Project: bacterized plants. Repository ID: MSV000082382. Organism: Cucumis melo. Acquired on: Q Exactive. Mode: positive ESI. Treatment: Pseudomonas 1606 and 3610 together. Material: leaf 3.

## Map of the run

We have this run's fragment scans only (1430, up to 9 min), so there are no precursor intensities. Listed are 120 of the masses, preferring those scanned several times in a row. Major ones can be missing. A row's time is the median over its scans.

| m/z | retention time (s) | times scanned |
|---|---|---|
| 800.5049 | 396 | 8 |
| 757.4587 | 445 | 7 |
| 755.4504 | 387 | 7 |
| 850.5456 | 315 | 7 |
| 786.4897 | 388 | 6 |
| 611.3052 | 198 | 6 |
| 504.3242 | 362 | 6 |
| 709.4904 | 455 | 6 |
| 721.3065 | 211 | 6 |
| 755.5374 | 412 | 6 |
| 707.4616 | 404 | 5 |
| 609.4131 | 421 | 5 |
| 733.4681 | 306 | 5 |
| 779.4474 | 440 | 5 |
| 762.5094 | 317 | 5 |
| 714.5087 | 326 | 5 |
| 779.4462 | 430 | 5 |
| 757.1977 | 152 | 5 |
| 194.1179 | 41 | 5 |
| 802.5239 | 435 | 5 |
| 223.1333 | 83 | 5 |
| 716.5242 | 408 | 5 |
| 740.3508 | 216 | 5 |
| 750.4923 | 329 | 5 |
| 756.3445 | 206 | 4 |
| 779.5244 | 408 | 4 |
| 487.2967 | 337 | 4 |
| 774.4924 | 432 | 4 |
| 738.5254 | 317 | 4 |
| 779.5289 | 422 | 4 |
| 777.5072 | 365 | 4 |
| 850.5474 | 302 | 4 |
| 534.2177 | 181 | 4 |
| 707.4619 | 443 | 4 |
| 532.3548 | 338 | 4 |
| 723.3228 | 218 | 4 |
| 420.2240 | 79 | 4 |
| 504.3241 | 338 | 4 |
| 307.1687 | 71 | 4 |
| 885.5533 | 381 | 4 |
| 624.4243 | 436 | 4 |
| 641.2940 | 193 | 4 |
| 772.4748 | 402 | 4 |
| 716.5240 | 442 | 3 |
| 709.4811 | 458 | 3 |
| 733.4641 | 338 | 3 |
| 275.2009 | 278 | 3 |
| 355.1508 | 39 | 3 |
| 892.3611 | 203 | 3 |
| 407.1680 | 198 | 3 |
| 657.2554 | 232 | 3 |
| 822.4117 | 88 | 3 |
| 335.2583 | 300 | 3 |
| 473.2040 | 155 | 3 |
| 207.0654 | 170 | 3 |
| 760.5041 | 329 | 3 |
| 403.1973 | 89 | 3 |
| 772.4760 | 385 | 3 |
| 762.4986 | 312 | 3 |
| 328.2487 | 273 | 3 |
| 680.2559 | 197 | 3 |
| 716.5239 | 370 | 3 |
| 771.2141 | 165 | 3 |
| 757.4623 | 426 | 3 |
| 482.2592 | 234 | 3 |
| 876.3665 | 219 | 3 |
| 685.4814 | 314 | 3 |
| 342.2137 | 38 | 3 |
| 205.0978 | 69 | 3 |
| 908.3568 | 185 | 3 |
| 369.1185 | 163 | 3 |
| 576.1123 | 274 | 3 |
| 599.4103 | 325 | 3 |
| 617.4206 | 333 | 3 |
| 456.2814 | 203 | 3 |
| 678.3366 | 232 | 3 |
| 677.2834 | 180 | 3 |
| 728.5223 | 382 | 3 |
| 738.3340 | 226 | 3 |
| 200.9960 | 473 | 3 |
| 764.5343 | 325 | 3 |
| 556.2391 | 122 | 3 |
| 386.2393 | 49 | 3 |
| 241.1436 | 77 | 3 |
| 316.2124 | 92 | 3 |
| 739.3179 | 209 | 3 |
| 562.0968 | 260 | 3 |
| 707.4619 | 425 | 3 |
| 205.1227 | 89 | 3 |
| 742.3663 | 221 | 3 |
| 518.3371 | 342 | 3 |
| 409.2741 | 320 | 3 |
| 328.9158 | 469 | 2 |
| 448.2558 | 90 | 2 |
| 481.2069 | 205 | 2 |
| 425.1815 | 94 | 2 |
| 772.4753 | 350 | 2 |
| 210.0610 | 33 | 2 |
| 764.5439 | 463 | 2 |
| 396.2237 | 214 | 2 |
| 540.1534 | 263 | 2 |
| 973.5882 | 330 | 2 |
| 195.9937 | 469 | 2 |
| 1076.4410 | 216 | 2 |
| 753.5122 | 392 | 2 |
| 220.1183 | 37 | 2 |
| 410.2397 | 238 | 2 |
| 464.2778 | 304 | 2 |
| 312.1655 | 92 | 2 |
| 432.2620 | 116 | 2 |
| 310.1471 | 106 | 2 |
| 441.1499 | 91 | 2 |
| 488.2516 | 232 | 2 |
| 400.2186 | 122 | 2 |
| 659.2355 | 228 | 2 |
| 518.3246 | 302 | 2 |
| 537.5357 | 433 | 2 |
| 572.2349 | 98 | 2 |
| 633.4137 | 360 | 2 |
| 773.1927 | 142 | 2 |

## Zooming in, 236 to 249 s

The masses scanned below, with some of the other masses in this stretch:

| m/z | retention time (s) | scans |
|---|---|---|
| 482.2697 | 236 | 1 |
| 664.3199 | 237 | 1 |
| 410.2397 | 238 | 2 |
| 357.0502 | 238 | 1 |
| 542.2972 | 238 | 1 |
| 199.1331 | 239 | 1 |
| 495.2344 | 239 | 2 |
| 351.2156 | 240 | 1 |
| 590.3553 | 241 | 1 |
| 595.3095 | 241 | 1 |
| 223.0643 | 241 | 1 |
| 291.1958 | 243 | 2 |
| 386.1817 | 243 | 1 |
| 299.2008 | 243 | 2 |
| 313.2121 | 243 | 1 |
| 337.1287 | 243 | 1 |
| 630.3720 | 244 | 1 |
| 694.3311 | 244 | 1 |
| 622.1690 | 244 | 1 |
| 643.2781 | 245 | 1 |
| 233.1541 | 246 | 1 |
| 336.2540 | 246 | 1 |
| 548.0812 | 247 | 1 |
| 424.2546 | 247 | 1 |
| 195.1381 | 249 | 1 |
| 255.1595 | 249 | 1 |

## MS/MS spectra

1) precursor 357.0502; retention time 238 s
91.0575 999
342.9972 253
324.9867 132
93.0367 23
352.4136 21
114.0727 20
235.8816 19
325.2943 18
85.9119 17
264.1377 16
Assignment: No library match. Candidate ion formulas, none certain: C12H13N4O7S+, score 0.35.

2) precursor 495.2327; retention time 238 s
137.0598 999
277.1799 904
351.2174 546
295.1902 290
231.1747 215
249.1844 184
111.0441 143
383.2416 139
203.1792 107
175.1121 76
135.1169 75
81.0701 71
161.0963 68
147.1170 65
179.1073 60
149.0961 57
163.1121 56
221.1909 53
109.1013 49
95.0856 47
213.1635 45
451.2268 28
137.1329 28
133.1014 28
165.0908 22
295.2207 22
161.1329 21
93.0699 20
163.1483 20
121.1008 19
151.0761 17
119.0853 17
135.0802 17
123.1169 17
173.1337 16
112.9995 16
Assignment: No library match. No formula scored well. Fragments with one fitting formula: 163.1121 C11H15O+, 149.0961 C10H13O+, 147.1170 C11H15+, 135.1169 C10H15+, 111.0441 C6H7O2+, 81.0701 C6H9+.

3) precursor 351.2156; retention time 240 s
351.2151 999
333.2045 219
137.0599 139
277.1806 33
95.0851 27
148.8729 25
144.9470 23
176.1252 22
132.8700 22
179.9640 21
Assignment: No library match. Candidate ion formulas, none certain: C18H32NaO5+, score 0.32. Neutral losses: H2O to 333.2045. Fragments with one fitting formula: 95.0851 C7H11+.

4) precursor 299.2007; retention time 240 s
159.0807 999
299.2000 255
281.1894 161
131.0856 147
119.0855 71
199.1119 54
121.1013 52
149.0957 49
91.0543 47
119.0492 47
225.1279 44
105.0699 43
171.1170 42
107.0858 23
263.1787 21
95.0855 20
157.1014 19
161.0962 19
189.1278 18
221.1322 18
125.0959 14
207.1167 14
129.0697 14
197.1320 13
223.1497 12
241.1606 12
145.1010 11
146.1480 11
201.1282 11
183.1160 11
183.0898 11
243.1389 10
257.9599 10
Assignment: Composition C20H27O2+; not identified further. Estimated probability 1.00.
Peaks: 91.0543 C7H7+; 105.0699 C8H9+; 119.0492 C8H7O+; 119.0855 C9H11+; 121.1013 C9H13+; 131.0856 C10H11+; 149.0957 C10H13O+; 159.0807 C11H11O+; 171.1170 C13H15+; 199.1119 C14H15O+; 225.1279 C16H17O+; 281.1894 C20H25O+; 299.2000 C20H27O2+ (precursor)

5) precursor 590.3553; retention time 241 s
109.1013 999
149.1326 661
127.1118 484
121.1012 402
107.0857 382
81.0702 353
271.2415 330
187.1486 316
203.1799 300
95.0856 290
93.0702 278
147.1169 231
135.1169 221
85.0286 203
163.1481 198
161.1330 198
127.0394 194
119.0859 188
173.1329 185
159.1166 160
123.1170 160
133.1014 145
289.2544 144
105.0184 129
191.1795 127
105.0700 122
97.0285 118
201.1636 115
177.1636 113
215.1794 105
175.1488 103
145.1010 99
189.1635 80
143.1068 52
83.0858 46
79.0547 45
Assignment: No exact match. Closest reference: a known compound, C=C1C(OC2OC(CO)C(O)C(O)C2O)CC2C(C)(C)C(O)CCC2(C)C1CCC(C)=CCOC(=O)CC(=O)O ([M+NH4]+ 588.3378), shifted by +2.0157 (+H2). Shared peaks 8, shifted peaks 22. So [M+NH4]+ of C29H48O11. The scaffold is a hypothesis.
Peaks: 79.0547 C6H7+; 81.0702 C6H9+; 83.0858 C6H11+; 85.0286 C4H5O2+; 93.0702 C7H9+; 95.0856 C7H11+; 105.0700 C8H9+; 107.0857 C8H11+; 109.1013 C8H13+; 119.0859 C9H11+; 121.1012 C9H13+; 123.1170 C9H15+; 133.1014 C10H13+; 135.1169 C10H15+; 145.1010 C11H13+; 147.1169 C11H15+; 149.1326 C11H17+; 159.1166 C12H15+; 161.1330 C12H17+; 163.1481 C12H19+; 173.1329 C13H17+; 175.1488 C13H19+; 177.1636 C13H21+; 187.1486 C14H19+; 189.1635 C14H21+; 201.1636 C15H21+; 203.1799 C15H23+; 215.1794 C16H23+; 271.2415 C20H31+

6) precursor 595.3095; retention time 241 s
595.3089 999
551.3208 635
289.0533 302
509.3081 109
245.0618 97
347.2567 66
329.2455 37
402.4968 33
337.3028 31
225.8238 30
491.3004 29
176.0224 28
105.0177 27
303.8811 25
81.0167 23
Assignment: Comes out with scan 5, and the two masses fit one molecule, C29H48O11, as [M+NH4]+ there and [M+Na]+ here. That would make the ion C29H48NaO11+.
Peaks: 105.0177 C3H5O4+; 289.0533 C9H14NaO9+; 329.2455 C20H34NaO2+; 347.2567 C20H36NaO3+; 509.3081 C26H46NaO8+; 551.3208 C28H48NaO9+; 595.3089 C29H48NaO11+ (precursor)

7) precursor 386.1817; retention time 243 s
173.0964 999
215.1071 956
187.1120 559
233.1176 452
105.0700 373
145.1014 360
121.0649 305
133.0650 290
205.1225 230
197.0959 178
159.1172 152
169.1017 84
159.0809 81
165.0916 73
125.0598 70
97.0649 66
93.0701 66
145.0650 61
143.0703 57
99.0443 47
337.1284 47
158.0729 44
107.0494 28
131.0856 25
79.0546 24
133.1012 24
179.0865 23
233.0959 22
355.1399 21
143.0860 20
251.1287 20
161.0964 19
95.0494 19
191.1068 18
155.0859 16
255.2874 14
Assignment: C18H28NO8+; most likely C18H24O8 as [M+NH4]+. No structure assigned. Estimated probability 0.97.
Peaks: 93.0701 C7H9+; 97.0649 C6H9O+; 99.0443 C5H7O2+; 105.0700 C8H9+; 121.0649 C8H9O+; 125.0598 C7H9O2+; 133.0650 C9H9O+; 143.0703 C7H11O3+; 145.0650 C10H9O+; 145.1014 C11H13+; 159.0809 C11H11O+; 159.1172 C12H15+; 165.0916 C10H13O2+; 169.1017 C13H13+; 173.0964 C12H13O+; 187.1120 C13H15O+; 197.0959 C14H13O+; 205.1225 C13H17O2+; 233.1176 C14H17O3+; 337.1284 C17H21O7+

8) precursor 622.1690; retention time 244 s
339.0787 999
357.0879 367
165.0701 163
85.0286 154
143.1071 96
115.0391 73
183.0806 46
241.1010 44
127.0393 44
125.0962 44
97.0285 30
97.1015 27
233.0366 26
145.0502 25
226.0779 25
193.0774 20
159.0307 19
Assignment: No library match. Candidate ion formulas, none certain: C28H33NO13P+, score 0.17. Fragments with one fitting formula: 143.1071 C8H15O2+, 115.0391 C5H7O3+, 85.0286 C4H5O2+.

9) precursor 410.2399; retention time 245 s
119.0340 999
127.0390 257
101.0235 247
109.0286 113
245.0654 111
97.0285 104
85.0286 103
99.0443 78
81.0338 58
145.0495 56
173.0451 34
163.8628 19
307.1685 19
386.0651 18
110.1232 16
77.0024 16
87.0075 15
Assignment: C18H36NO9+; most likely C18H32O9 as [M+NH4]+. No structure assigned. Estimated probability 0.98.
Peaks: 81.0338 C5H5O+; 85.0286 C4H5O2+; 97.0285 C5H5O2+; 99.0443 C5H7O2+; 101.0235 C4H5O3+; 109.0286 C6H5O2+; 119.0340 C4H7O4+; 127.0390 C6H7O3+; 145.0495 C6H9O4+

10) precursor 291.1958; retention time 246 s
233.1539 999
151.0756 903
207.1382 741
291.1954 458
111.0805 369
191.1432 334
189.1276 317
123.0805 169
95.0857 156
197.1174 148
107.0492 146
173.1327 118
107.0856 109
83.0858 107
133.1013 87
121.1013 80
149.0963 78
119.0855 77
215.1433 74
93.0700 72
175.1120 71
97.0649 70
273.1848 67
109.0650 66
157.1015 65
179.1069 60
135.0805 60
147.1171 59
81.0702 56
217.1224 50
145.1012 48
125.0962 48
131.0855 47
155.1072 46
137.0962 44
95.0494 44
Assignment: Composition C18H27O3+; not identified further. Estimated probability 0.99.
Peaks: 81.0702 C6H9+; 83.0858 C6H11+; 93.0700 C7H9+; 95.0494 C6H7O+; 95.0857 C7H11+; 97.0649 C6H9O+; 107.0492 C7H7O+; 107.0856 C8H11+; 109.0650 C7H9O+; 111.0805 C7H11O+; 119.0855 C9H11+; 121.1013 C9H13+; 123.0805 C8H11O+; 125.0962 C8H13O+; 131.0855 C10H11+; 133.1013 C10H13+; 135.0805 C9H11O+; 137.0962 C9H13O+; 145.1012 C11H13+; 147.1171 C11H15+; 149.0963 C10H13O+; 151.0756 C9H11O2+; 155.1072 C9H15O2+; 157.1015 C12H13+; 173.1327 C13H17+; 175.1120 C12H15O+; 179.1069 C11H15O2+; 189.1276 C13H17O+; 191.1432 C13H19O+; 197.1174 C11H17O3+; 207.1382 C13H19O2+; 215.1433 C15H19O+; 217.1224 C14H17O2+; 233.1539 C15H21O2+; 273.1848 C18H25O2+; 291.1954 C18H27O3+ (precursor)

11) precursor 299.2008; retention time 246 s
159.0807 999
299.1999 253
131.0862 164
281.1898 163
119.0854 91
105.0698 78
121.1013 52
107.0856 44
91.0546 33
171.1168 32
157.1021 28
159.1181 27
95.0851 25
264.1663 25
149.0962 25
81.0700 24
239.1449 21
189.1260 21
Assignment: Composition C20H27O2+; not identified further. Estimated probability 1.00.
Peaks: 105.0698 C8H9+; 107.0856 C8H11+; 119.0854 C9H11+; 121.1013 C9H13+; 131.0862 C10H11+; 159.0807 C11H11O+; 281.1898 C20H25O+; 299.1999 C20H27O2+ (precursor)

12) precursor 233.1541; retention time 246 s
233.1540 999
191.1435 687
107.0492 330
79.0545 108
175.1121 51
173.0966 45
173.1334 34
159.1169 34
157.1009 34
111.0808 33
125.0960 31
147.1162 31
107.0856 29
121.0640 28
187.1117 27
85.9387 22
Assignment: Composition C15H21O2+; not identified further. Estimated probability 1.00.
Peaks: 79.0545 C6H7+; 107.0492 C7H7O+; 107.0856 C8H11+; 111.0808 C7H11O+; 121.0640 C8H9O+; 125.0960 C8H13O+; 147.1162 C11H15+; 157.1009 C12H13+; 159.1169 C12H15+; 173.0966 C12H13O+; 173.1334 C13H17+; 175.1121 C12H15O+; 191.1435 C13H19O+; 233.1540 C15H21O2+ (precursor)

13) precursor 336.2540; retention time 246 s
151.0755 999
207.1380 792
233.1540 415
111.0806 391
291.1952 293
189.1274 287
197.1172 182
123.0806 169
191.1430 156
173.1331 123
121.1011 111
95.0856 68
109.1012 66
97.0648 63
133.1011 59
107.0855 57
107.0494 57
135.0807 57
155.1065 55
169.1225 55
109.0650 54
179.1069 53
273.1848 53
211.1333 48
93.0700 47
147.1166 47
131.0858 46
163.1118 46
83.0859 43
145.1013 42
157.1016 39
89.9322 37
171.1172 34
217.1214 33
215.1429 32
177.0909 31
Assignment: Composition C20H34NO3+; not identified further. Estimated probability 0.99.
Peaks: 83.0859 C6H11+; 93.0700 C7H9+; 95.0856 C7H11+; 97.0648 C6H9O+; 107.0494 C7H7O+; 107.0855 C8H11+; 109.0650 C7H9O+; 109.1012 C8H13+; 111.0806 C7H11O+; 121.1011 C9H13+; 123.0806 C8H11O+; 131.0858 C10H11+; 133.1011 C10H13+; 135.0807 C9H11O+; 145.1013 C11H13+; 147.1166 C11H15+; 151.0755 C9H11O2+; 155.1065 C9H15O2+; 163.1118 C11H15O+; 169.1225 C10H17O2+; 173.1331 C13H17+; 179.1069 C11H15O2+; 189.1274 C13H17O+; 191.1430 C13H19O+; 197.1172 C11H17O3+; 207.1380 C13H19O2+; 211.1333 C12H19O3+; 233.1540 C15H21O2+; 273.1848 C18H25O2+; 291.1952 C18H27O3+

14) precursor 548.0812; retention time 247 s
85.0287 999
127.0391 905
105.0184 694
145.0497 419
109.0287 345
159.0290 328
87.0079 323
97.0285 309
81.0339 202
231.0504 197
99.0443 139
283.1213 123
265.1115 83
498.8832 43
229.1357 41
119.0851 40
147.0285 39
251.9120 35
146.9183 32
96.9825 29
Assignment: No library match. No formula scored well. Fragments with one fitting formula: 159.0290 C6H7O5+, 145.0497 C6H9O4+, 127.0391 C6H7O3+, 109.0287 C6H5O2+, 105.0184 C3H5O4+, 99.0443 C5H7O2+, 97.0285 C5H5O2+, 87.0079 C3H3O3+, 85.0287 C4H5O2+, 81.0339 C5H5O+.

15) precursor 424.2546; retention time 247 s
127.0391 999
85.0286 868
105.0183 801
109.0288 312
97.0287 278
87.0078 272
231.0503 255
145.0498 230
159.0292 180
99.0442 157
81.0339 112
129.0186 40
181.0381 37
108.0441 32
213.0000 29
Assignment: C19H38NO9+; most likely C19H34O9 as [M+NH4]+. No structure assigned. Estimated probability 0.99.
Peaks: 81.0339 C5H5O+; 85.0286 C4H5O2+; 87.0078 C3H3O3+; 97.0287 C5H5O2+; 99.0442 C5H7O2+; 105.0183 C3H5O4+; 109.0288 C6H5O2+; 127.0391 C6H7O3+; 129.0186 C5H5O4+; 145.0498 C6H9O4+; 159.0292 C6H7O5+; 231.0503 C9H11O7+

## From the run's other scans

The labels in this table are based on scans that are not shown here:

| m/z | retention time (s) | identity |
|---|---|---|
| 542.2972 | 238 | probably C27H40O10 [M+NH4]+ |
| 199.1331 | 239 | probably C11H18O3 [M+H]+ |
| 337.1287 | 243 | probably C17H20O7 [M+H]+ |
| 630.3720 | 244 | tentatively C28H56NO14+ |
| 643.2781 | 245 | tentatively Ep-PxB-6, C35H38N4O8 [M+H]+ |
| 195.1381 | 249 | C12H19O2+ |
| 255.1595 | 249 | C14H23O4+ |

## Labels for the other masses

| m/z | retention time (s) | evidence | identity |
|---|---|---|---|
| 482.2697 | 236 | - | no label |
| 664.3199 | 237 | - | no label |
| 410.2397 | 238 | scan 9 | probably C18H32O9 [M+NH4]+ |
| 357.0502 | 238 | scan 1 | no label |
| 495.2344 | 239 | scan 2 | no label |
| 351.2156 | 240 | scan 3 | no label |
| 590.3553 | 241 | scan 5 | probably C29H48O11 [M+NH4]+ |
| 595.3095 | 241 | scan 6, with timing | probably [M+Na]+ of the molecule that gives 590.3553 (C29H48O11) |
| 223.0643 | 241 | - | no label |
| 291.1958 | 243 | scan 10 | C18H27O3+ |
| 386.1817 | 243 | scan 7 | probably C18H24O8 [M+NH4]+ |
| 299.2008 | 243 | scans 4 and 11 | C20H27O2+ |
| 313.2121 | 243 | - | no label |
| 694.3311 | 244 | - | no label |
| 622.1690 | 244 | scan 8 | no label |
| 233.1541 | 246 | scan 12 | C15H21O2+ |
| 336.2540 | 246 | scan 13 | C20H34NO3+ |
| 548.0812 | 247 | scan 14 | no label |
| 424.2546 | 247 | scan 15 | probably C19H34O9 [M+NH4]+ |

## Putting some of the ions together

- At 241 s, 2 masses probably come from one molecule, C29H48O11: 590.3553 [M+NH4]+ and 595.3095 [M+Na]+.